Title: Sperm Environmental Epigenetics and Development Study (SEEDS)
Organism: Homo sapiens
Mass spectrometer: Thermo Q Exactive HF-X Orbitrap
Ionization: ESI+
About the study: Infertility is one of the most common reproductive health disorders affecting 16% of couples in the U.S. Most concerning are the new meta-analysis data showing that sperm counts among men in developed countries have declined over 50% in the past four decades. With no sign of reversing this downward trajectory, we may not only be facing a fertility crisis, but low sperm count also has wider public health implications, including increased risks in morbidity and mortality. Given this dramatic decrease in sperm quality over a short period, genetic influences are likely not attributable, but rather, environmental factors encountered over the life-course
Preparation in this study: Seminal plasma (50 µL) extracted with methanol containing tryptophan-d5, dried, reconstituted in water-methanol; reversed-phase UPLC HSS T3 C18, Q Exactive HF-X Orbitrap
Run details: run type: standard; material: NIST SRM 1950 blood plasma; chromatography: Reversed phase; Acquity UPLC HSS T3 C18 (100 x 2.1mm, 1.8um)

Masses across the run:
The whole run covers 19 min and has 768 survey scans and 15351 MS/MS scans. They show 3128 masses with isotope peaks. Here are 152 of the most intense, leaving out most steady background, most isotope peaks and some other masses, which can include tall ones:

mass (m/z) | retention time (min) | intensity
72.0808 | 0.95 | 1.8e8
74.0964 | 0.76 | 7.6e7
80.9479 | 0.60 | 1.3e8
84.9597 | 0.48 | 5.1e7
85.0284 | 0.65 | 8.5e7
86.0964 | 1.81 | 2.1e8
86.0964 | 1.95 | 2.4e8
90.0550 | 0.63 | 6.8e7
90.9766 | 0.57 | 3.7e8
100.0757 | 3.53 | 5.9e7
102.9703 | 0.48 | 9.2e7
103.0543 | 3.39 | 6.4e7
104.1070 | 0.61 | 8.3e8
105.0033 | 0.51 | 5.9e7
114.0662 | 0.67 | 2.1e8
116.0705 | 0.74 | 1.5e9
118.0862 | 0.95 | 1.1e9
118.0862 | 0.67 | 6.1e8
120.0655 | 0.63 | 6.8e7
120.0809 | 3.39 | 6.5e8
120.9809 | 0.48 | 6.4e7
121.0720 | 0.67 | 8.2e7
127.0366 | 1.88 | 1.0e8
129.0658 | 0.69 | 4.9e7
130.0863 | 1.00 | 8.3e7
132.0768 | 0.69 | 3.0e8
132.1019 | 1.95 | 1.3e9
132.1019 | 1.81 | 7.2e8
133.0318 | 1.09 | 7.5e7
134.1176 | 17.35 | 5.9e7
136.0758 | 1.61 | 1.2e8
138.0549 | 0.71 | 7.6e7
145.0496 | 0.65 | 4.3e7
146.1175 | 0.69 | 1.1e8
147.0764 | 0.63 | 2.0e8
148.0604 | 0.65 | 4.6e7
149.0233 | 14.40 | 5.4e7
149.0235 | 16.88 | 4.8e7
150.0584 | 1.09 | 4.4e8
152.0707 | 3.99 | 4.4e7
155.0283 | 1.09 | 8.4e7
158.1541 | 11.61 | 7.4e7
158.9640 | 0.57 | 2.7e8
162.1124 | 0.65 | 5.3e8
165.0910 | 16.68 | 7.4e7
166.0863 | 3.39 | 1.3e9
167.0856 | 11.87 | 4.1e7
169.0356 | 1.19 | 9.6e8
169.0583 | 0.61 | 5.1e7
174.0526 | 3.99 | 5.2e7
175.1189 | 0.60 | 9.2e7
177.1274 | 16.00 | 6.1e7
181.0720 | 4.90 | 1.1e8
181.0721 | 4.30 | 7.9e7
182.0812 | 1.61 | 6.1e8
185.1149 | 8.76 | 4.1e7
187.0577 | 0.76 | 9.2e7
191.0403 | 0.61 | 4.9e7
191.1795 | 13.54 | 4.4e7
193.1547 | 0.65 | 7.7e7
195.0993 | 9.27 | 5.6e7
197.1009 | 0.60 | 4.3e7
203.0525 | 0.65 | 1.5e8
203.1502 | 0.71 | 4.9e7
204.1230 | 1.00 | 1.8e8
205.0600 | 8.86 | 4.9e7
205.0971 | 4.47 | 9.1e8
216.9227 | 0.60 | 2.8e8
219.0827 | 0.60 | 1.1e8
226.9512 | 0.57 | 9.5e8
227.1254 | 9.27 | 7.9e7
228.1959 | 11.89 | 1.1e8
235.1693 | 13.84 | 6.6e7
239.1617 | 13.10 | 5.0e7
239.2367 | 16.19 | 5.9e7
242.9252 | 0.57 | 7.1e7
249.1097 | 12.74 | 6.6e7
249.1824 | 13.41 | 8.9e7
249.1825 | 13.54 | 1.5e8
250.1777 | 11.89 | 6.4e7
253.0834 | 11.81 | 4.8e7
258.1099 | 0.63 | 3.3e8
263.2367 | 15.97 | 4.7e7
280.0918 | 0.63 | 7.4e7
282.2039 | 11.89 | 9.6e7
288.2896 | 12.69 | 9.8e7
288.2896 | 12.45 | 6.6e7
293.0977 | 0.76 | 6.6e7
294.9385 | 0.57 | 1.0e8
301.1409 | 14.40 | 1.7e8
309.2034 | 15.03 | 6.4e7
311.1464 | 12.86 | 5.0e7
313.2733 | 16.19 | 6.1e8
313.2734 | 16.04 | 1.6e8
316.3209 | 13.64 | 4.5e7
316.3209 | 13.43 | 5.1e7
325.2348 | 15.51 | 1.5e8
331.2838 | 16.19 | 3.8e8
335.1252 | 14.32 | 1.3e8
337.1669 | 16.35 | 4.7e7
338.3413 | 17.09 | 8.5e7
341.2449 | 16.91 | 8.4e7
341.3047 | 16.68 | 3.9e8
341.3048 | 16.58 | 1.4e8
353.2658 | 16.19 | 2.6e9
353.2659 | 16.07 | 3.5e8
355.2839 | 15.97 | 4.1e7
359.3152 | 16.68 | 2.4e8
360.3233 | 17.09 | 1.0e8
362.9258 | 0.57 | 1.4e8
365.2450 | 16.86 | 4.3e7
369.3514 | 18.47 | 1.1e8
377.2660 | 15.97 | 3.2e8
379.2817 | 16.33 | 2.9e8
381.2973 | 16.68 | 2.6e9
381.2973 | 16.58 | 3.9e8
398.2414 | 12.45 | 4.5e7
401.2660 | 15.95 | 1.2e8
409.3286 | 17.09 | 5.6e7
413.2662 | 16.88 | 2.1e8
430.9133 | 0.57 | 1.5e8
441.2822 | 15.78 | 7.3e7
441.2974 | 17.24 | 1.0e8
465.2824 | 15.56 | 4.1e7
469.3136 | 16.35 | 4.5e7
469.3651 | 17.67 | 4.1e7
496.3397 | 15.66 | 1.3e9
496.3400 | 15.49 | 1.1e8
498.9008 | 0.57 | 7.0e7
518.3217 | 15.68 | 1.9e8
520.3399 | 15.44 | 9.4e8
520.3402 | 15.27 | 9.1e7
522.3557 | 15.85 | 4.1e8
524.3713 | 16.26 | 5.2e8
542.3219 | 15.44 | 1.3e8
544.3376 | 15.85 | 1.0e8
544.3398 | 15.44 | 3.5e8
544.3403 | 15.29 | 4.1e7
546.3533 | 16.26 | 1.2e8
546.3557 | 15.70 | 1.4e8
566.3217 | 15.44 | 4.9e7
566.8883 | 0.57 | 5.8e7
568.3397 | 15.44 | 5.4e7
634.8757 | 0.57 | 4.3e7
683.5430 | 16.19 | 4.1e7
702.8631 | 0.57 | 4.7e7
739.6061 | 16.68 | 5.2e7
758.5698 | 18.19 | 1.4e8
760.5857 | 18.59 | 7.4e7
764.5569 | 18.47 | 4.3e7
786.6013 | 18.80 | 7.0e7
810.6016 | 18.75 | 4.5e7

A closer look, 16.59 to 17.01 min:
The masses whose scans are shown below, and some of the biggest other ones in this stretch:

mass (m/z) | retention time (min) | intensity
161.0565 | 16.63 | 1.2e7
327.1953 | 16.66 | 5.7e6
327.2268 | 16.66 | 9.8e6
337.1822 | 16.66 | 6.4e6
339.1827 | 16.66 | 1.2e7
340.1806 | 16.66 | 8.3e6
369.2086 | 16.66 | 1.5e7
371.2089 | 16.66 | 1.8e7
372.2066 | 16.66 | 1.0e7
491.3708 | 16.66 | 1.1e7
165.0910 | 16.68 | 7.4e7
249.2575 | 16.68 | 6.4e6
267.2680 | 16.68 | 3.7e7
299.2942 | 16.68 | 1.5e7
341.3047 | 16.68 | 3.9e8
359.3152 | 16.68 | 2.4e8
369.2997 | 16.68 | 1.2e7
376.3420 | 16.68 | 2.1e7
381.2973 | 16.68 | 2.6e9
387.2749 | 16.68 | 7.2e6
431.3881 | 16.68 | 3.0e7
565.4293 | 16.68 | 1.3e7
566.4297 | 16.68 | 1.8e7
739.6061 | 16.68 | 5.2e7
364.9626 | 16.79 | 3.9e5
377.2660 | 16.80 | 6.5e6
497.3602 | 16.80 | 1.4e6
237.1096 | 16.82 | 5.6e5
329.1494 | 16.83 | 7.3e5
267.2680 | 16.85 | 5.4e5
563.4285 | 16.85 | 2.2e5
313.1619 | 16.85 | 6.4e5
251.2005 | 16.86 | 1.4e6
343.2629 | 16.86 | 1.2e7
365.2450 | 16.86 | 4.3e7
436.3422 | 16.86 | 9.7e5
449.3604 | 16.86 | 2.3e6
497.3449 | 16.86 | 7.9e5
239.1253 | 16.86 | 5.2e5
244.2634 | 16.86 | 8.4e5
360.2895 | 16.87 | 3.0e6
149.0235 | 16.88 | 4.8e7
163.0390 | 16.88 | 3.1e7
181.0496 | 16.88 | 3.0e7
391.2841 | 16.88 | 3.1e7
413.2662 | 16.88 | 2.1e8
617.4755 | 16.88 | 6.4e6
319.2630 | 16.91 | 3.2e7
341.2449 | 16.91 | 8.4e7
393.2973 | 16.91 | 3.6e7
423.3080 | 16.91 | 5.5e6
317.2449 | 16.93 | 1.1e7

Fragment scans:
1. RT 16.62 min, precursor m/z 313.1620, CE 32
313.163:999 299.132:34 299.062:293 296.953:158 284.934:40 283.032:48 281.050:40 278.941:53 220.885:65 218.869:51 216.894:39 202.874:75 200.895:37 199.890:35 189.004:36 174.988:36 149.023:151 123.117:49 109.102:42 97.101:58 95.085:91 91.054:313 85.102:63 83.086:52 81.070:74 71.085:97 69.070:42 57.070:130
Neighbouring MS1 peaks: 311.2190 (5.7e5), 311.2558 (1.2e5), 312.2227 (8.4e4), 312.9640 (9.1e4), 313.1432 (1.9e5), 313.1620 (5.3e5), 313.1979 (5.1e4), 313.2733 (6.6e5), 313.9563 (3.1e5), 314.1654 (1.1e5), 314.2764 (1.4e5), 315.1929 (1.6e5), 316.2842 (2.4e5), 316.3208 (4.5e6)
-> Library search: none. Formula: undetermined. Fragments with one fitting formula: 123.117 C9H15+, 97.101 C7H13+, 95.085 C7H11+, 91.054 C7H7+, 85.102 C6H13+, 83.086 C6H11+, 81.070 C6H9+, 71.085 C5H11+, 69.070 C5H9+, 57.070 C4H9+. The spectrum may be mixed.

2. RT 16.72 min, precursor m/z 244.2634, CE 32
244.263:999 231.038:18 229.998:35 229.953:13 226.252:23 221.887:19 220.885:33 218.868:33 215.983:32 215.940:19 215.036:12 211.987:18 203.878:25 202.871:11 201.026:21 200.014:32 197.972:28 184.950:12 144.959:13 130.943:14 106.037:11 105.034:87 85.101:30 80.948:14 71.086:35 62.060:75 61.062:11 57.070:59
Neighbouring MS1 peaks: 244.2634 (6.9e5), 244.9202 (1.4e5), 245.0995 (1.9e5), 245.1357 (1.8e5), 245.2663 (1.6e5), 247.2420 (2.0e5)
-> Likely formula C15H33NO ([M+H]+, ion C15H34NO+).

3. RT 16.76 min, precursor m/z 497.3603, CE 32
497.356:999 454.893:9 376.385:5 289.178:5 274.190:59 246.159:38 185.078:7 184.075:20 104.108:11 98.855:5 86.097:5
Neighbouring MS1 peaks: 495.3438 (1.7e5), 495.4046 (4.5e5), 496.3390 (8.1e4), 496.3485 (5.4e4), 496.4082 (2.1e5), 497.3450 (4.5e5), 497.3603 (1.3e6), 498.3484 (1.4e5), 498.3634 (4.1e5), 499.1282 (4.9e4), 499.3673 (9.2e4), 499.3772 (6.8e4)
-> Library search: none. Formula: undetermined. Fragments with one fitting formula: 86.097 C5H12N+.

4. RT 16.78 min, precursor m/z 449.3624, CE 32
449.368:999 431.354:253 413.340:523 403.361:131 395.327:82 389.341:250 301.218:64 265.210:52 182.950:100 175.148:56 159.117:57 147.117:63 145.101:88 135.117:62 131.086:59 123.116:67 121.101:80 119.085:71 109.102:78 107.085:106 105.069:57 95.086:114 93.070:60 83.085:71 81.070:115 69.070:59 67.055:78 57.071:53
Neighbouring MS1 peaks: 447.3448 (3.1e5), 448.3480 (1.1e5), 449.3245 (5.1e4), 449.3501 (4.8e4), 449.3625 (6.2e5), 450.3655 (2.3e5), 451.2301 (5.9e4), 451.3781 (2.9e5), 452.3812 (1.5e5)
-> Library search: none. Formula: undetermined. Neutral losses: C2H4O2 to 389.341. Fragments with one fitting formula: 159.117 C12H15+, 147.117 C11H15+, 145.101 C11H13+, 135.117 C10H15+, 131.086 C10H11+, 121.101 C9H13+, 119.085 C9H11+, 109.102 C8H13+, 107.085 C8H11+, 105.069 C8H9+, 95.086 C7H11+, 93.070 C7H9+, 83.085 C6H11+, 81.070 C6H9+, 69.070 C5H9+, 67.055 C5H7+.

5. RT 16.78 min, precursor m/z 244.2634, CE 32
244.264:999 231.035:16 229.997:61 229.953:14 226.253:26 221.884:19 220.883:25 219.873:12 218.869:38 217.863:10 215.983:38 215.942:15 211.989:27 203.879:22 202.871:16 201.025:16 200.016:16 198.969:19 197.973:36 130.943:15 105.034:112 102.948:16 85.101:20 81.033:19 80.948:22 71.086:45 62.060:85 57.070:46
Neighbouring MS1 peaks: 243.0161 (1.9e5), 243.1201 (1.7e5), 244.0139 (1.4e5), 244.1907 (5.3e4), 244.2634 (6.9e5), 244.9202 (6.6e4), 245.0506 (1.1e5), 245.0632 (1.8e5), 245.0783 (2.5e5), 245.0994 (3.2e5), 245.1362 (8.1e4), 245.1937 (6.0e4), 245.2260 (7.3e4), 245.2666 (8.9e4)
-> Likely formula C15H33NO ([M+H]+, ion C15H34NO+).

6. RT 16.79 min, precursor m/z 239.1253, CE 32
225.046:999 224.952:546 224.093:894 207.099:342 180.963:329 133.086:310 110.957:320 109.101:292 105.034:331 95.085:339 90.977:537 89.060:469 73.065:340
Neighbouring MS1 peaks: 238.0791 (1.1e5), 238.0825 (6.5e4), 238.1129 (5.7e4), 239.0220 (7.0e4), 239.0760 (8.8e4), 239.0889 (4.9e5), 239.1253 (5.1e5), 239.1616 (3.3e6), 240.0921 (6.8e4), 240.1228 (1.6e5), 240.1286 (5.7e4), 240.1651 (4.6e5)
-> Likely metal adduct ion. The spectrum may be mixed.

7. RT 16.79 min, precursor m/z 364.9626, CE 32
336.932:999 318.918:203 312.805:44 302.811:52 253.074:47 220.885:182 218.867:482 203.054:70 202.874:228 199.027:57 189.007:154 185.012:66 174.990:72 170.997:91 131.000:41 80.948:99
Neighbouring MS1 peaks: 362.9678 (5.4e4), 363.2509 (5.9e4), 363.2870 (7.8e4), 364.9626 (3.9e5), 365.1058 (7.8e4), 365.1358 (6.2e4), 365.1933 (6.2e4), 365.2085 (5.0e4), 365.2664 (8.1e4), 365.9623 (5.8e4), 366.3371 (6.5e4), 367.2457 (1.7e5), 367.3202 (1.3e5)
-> Likely inorganic or metal-containing ion.

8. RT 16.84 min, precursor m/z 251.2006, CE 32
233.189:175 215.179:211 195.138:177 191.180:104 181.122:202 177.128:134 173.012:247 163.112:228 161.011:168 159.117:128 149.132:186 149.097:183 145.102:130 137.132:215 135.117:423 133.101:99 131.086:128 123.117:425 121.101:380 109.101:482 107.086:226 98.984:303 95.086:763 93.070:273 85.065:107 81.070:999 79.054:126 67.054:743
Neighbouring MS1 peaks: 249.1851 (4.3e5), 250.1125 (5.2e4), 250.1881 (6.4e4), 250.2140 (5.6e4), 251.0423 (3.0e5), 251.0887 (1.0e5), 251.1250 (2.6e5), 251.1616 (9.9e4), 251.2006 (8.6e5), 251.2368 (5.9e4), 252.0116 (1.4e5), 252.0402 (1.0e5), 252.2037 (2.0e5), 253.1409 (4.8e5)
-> C16H26O2, [M+H]+: Sclareolide or an isomer (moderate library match). CC1(C)CCCC2(C)C1CCC1(C)OC(=O)CC12. Compound class: Organoheterocyclic compounds > Naphthofurans.
Assigned peaks:
- 67.054 C5H7+
- 79.054 C6H7+
- 81.070 C6H9+
- 85.065 C5H9O+
- 93.070 C7H9+
- 95.086 C7H11+
- 107.086 C8H11+
- 109.101 C8H13+
- 121.101 C9H13+
- 123.117 C9H15+
- 131.086 C10H11+
- 133.101 C10H13+
- 135.117 C10H15+
- 137.132 C10H17+
- 149.097 C10H13O+
- 149.132 C11H17+
- 163.112 C11H15O+ (C5H12O lost)
- 177.128 C12H17O+ (C4H10O lost)
- 181.122 C11H17O2+ (C5H10 lost)
- 191.180 C14H23+ (C2H4O2 lost)
- 195.138 C12H19O2+ (C4H8 lost)
- 215.179 C16H23+ (2 H2O lost)
- 233.189 C16H25O+ (H2O lost)

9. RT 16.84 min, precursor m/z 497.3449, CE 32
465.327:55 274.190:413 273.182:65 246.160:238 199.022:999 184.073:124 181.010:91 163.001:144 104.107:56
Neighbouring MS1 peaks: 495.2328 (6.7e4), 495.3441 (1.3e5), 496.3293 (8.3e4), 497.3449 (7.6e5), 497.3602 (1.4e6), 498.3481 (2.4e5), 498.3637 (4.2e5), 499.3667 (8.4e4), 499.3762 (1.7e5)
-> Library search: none. Candidate ion formulas, none certain: C26H50NaO7+ 0.64. The first would be C26H50O7 as [M+Na]+. The spectrum may be mixed.

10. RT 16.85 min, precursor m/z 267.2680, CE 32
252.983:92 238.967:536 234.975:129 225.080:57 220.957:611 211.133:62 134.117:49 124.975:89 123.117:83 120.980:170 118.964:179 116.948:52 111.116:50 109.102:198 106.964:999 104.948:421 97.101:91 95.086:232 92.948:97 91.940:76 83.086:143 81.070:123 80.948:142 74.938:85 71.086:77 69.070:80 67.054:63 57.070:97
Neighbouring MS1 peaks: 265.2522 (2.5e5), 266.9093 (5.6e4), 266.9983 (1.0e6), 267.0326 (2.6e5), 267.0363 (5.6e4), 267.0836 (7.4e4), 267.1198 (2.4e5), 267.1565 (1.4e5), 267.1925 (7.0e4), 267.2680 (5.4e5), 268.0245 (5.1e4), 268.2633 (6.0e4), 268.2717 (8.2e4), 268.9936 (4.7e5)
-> Tentative composition C18H35O+. Much of the strong signal is not assigned to this ion. The spectrum may be mixed.

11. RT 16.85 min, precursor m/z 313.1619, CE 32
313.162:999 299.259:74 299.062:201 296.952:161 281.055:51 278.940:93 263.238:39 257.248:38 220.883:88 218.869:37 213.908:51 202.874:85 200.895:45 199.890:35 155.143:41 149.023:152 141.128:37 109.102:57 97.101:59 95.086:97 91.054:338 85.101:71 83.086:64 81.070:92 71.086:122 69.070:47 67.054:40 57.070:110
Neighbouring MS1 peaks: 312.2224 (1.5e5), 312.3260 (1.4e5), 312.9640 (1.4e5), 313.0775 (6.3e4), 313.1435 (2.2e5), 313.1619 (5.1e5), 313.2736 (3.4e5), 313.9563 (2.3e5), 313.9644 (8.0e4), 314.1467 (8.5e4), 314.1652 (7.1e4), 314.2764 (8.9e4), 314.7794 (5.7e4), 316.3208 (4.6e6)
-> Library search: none. Formula: undetermined. Fragments with one fitting formula: 155.143 C10H19O+, 141.128 C9H17O+, 109.102 C8H13+, 97.101 C7H13+, 95.086 C7H11+, 91.054 C7H7+, 85.101 C6H13+, 83.086 C6H11+, 81.070 C6H9+, 71.086 C5H11+, 69.070 C5H9+, 67.054 C5H7+, 57.070 C4H9+. The spectrum may be mixed.

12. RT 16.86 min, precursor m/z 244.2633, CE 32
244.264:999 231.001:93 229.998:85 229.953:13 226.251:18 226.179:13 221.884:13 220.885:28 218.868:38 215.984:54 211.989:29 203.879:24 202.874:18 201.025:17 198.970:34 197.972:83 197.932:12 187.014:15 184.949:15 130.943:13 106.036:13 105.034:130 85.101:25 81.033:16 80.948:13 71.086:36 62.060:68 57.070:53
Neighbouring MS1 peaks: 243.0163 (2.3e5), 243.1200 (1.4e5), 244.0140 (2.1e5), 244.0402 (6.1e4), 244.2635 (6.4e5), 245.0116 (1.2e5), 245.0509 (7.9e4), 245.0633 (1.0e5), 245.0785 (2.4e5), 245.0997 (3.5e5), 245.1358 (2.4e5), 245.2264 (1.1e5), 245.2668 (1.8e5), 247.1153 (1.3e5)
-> Likely formula C15H33NO ([M+H]+, ion C15H34NO+).

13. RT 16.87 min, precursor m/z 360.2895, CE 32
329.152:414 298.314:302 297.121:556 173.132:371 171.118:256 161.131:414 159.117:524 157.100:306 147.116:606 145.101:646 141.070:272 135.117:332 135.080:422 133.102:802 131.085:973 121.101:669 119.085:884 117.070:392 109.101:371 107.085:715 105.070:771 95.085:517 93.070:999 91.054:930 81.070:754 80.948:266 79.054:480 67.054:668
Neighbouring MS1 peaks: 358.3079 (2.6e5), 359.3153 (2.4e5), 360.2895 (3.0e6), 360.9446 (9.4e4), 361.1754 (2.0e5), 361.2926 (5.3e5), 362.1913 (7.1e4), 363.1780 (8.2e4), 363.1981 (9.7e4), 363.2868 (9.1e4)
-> The ion is C23H38NO2+.
Assigned peaks:
- 67.054 C5H7+
- 79.054 C6H7+
- 81.070 C6H9+
- 91.054 C7H7+
- 93.070 C7H9+
- 95.085 C7H11+
- 105.070 C8H9+
- 107.085 C8H11+
- 109.101 C8H13+
- 117.070 C9H9+
- 119.085 C9H11+
- 121.101 C9H13+
- 131.085 C10H11+
- 133.102 C10H13+
- 135.080 C9H11O+
- 135.117 C10H15+
- 141.070 C11H9+
- 145.101 C11H13+
- 147.116 C11H15+
- 157.100 C12H13+
- 159.117 C12H15+
- 171.118 C13H15+
- 173.132 C13H17+

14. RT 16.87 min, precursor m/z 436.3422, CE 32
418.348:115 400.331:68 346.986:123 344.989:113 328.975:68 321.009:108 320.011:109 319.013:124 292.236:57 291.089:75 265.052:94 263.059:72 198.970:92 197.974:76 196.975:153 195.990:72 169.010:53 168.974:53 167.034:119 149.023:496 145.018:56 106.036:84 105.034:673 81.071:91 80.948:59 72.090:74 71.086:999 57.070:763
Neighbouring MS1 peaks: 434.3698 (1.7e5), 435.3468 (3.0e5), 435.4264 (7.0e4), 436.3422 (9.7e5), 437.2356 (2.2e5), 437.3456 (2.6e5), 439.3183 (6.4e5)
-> The ion is C26H46NO4+. Class: Benzene and substituted derivatives.
Chance of each structure for C26H42O4 [M+NH4]+:
- 0.06 bis(7-methyloctyl) benzene-1,4-dicarboxylate, CC(C)CCCCCCOC(=O)c1ccc(C(=O)OCCCCCCC(C)C)cc1
- 0.04 Bis(3,5,5-trimethylhexyl) phthalate, CC(CCOC(=O)c1ccccc1C(=O)OCCC(C)CC(C)(C)C)CC(C)(C)C
- 0.90 something else
Assigned peaks:
- 57.070 C4H9+
- 71.086 C5H11+
- 81.071 C6H9+
- 105.034 C7H5O+
- 149.023 C8H5O3+
- 167.034 C8H7O4+

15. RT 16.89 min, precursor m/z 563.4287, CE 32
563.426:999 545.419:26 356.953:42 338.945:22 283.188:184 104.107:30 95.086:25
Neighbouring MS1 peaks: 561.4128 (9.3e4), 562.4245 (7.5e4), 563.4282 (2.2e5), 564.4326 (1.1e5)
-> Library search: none. Formula: undetermined. Neutral losses: H2O to 545.419. Fragments with one fitting formula: 104.107 C5H14NO+, 95.086 C7H11+.

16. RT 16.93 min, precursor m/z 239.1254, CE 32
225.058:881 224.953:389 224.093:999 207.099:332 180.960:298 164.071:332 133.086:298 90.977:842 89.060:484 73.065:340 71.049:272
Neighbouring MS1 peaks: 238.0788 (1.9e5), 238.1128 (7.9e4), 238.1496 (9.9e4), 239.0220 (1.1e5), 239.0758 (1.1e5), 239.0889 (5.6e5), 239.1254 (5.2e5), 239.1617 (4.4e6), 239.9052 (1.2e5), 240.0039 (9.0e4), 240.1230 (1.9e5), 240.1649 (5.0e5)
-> Likely metal adduct ion. This scan alone may not settle the call. The spectrum may be mixed.

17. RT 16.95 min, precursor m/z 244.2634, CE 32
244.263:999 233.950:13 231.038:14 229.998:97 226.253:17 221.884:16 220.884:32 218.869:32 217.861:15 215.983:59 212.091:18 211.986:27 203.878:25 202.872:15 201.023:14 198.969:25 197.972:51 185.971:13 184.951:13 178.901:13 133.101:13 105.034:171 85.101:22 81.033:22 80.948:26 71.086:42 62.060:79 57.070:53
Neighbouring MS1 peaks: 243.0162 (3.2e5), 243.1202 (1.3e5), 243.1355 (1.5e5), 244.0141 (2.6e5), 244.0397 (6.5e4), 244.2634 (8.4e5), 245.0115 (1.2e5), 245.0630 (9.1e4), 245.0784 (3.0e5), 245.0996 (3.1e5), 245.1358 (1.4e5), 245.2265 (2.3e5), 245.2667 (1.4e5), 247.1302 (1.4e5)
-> Likely formula C15H33NO ([M+H]+, ion C15H34NO+).

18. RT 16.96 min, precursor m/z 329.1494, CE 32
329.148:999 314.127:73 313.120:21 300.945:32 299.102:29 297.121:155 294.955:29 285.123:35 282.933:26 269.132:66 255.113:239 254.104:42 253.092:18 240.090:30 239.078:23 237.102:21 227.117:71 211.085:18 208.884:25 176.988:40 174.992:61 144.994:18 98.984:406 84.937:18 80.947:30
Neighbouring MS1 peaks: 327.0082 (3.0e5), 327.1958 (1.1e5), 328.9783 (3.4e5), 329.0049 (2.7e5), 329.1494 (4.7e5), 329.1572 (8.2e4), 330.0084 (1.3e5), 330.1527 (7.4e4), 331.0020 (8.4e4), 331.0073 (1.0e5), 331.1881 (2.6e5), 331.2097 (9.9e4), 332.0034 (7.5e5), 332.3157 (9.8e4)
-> Likely metal adduct ion. The spectrum may be mixed.

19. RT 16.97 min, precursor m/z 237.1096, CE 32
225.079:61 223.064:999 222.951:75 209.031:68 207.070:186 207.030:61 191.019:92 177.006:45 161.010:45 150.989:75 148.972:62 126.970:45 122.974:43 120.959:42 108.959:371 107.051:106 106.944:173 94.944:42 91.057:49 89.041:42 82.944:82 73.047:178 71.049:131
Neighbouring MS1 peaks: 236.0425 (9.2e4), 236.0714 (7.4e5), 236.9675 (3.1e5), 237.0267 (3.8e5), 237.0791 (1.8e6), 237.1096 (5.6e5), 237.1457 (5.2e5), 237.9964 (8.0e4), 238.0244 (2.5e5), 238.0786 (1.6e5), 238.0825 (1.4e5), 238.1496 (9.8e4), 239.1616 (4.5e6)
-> Likely siloxane background ion. The spectrum may be mixed.

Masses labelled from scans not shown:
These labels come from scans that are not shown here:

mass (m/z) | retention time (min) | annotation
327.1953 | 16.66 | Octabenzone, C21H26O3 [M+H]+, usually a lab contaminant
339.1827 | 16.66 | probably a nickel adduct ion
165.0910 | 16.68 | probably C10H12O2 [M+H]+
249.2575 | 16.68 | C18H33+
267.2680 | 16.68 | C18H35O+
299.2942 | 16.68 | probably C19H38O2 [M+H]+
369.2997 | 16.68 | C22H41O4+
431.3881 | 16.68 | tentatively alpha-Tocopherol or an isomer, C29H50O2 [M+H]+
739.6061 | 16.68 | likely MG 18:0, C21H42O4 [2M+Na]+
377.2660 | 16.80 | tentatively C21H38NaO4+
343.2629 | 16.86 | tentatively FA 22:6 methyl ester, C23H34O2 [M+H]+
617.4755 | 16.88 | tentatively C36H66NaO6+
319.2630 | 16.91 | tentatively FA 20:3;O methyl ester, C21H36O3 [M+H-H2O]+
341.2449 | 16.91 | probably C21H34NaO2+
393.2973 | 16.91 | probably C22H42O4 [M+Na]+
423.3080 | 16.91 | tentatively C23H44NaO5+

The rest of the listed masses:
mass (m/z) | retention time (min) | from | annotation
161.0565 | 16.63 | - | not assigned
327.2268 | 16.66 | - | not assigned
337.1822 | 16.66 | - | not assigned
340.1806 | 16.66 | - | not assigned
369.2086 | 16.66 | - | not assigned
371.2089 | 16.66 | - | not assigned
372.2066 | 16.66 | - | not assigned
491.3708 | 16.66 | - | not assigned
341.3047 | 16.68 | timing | probably [M+H-H2O]+ of the molecule that gives 739.6061 (likely MG 18:0)
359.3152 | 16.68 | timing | probably [M+H]+ of the molecule that gives 739.6061 (likely MG 18:0)
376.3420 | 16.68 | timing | probably [M+NH4]+ of the molecule that gives 739.6061 (likely MG 18:0)
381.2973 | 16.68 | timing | probably [M+Na]+ of the molecule that gives 739.6061 (likely MG 18:0)
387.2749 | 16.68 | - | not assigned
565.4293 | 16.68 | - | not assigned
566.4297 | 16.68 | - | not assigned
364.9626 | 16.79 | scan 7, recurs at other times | probably an inorganic or metal-containing ion (perhaps background, or a peak's tail)
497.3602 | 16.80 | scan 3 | not assigned
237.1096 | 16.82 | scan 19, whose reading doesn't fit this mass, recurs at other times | not assigned (perhaps background, or a peak's tail)
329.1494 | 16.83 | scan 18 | probably a metal adduct ion
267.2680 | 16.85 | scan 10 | tentatively C18H35O+ (the spectrum may be mixed)
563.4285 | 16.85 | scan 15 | not assigned
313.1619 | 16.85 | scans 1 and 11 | not assigned
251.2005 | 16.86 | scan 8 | tentatively Sclareolide or an isomer, C16H26O2 [M+H]+
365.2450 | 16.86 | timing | probably [M+Na]+ of the molecule that gives 343.2629 (tentatively FA 22:6 methyl ester)
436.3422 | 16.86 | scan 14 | C26H46NO4+
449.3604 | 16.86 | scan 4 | not assigned
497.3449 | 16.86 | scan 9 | not assigned
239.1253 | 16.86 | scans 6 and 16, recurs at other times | probably a metal adduct ion (perhaps background, or a peak's tail)
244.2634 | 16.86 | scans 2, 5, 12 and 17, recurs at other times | probably C15H33NO [M+H]+ (perhaps background, or a peak's tail)
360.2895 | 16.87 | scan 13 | C23H38NO2+
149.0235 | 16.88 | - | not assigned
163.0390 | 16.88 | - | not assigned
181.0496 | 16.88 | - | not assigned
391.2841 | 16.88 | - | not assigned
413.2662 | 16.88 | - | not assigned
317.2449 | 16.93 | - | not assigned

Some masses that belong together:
- At 16.68 min, 5 masses probably come from one molecule, likely MG 18:0 (C21H42O4): 739.6061 [2M+Na]+, 359.3152 [M+H]+, 381.2973 [M+Na]+, 376.3420 [M+NH4]+ and 341.3047 [M+H-H2O]+.
- At 16.86 min, 2 masses probably come from one molecule, tentatively FA 22:6 methyl ester (C23H34O2): 343.2629 [M+H]+ and 365.2450 [M+Na]+.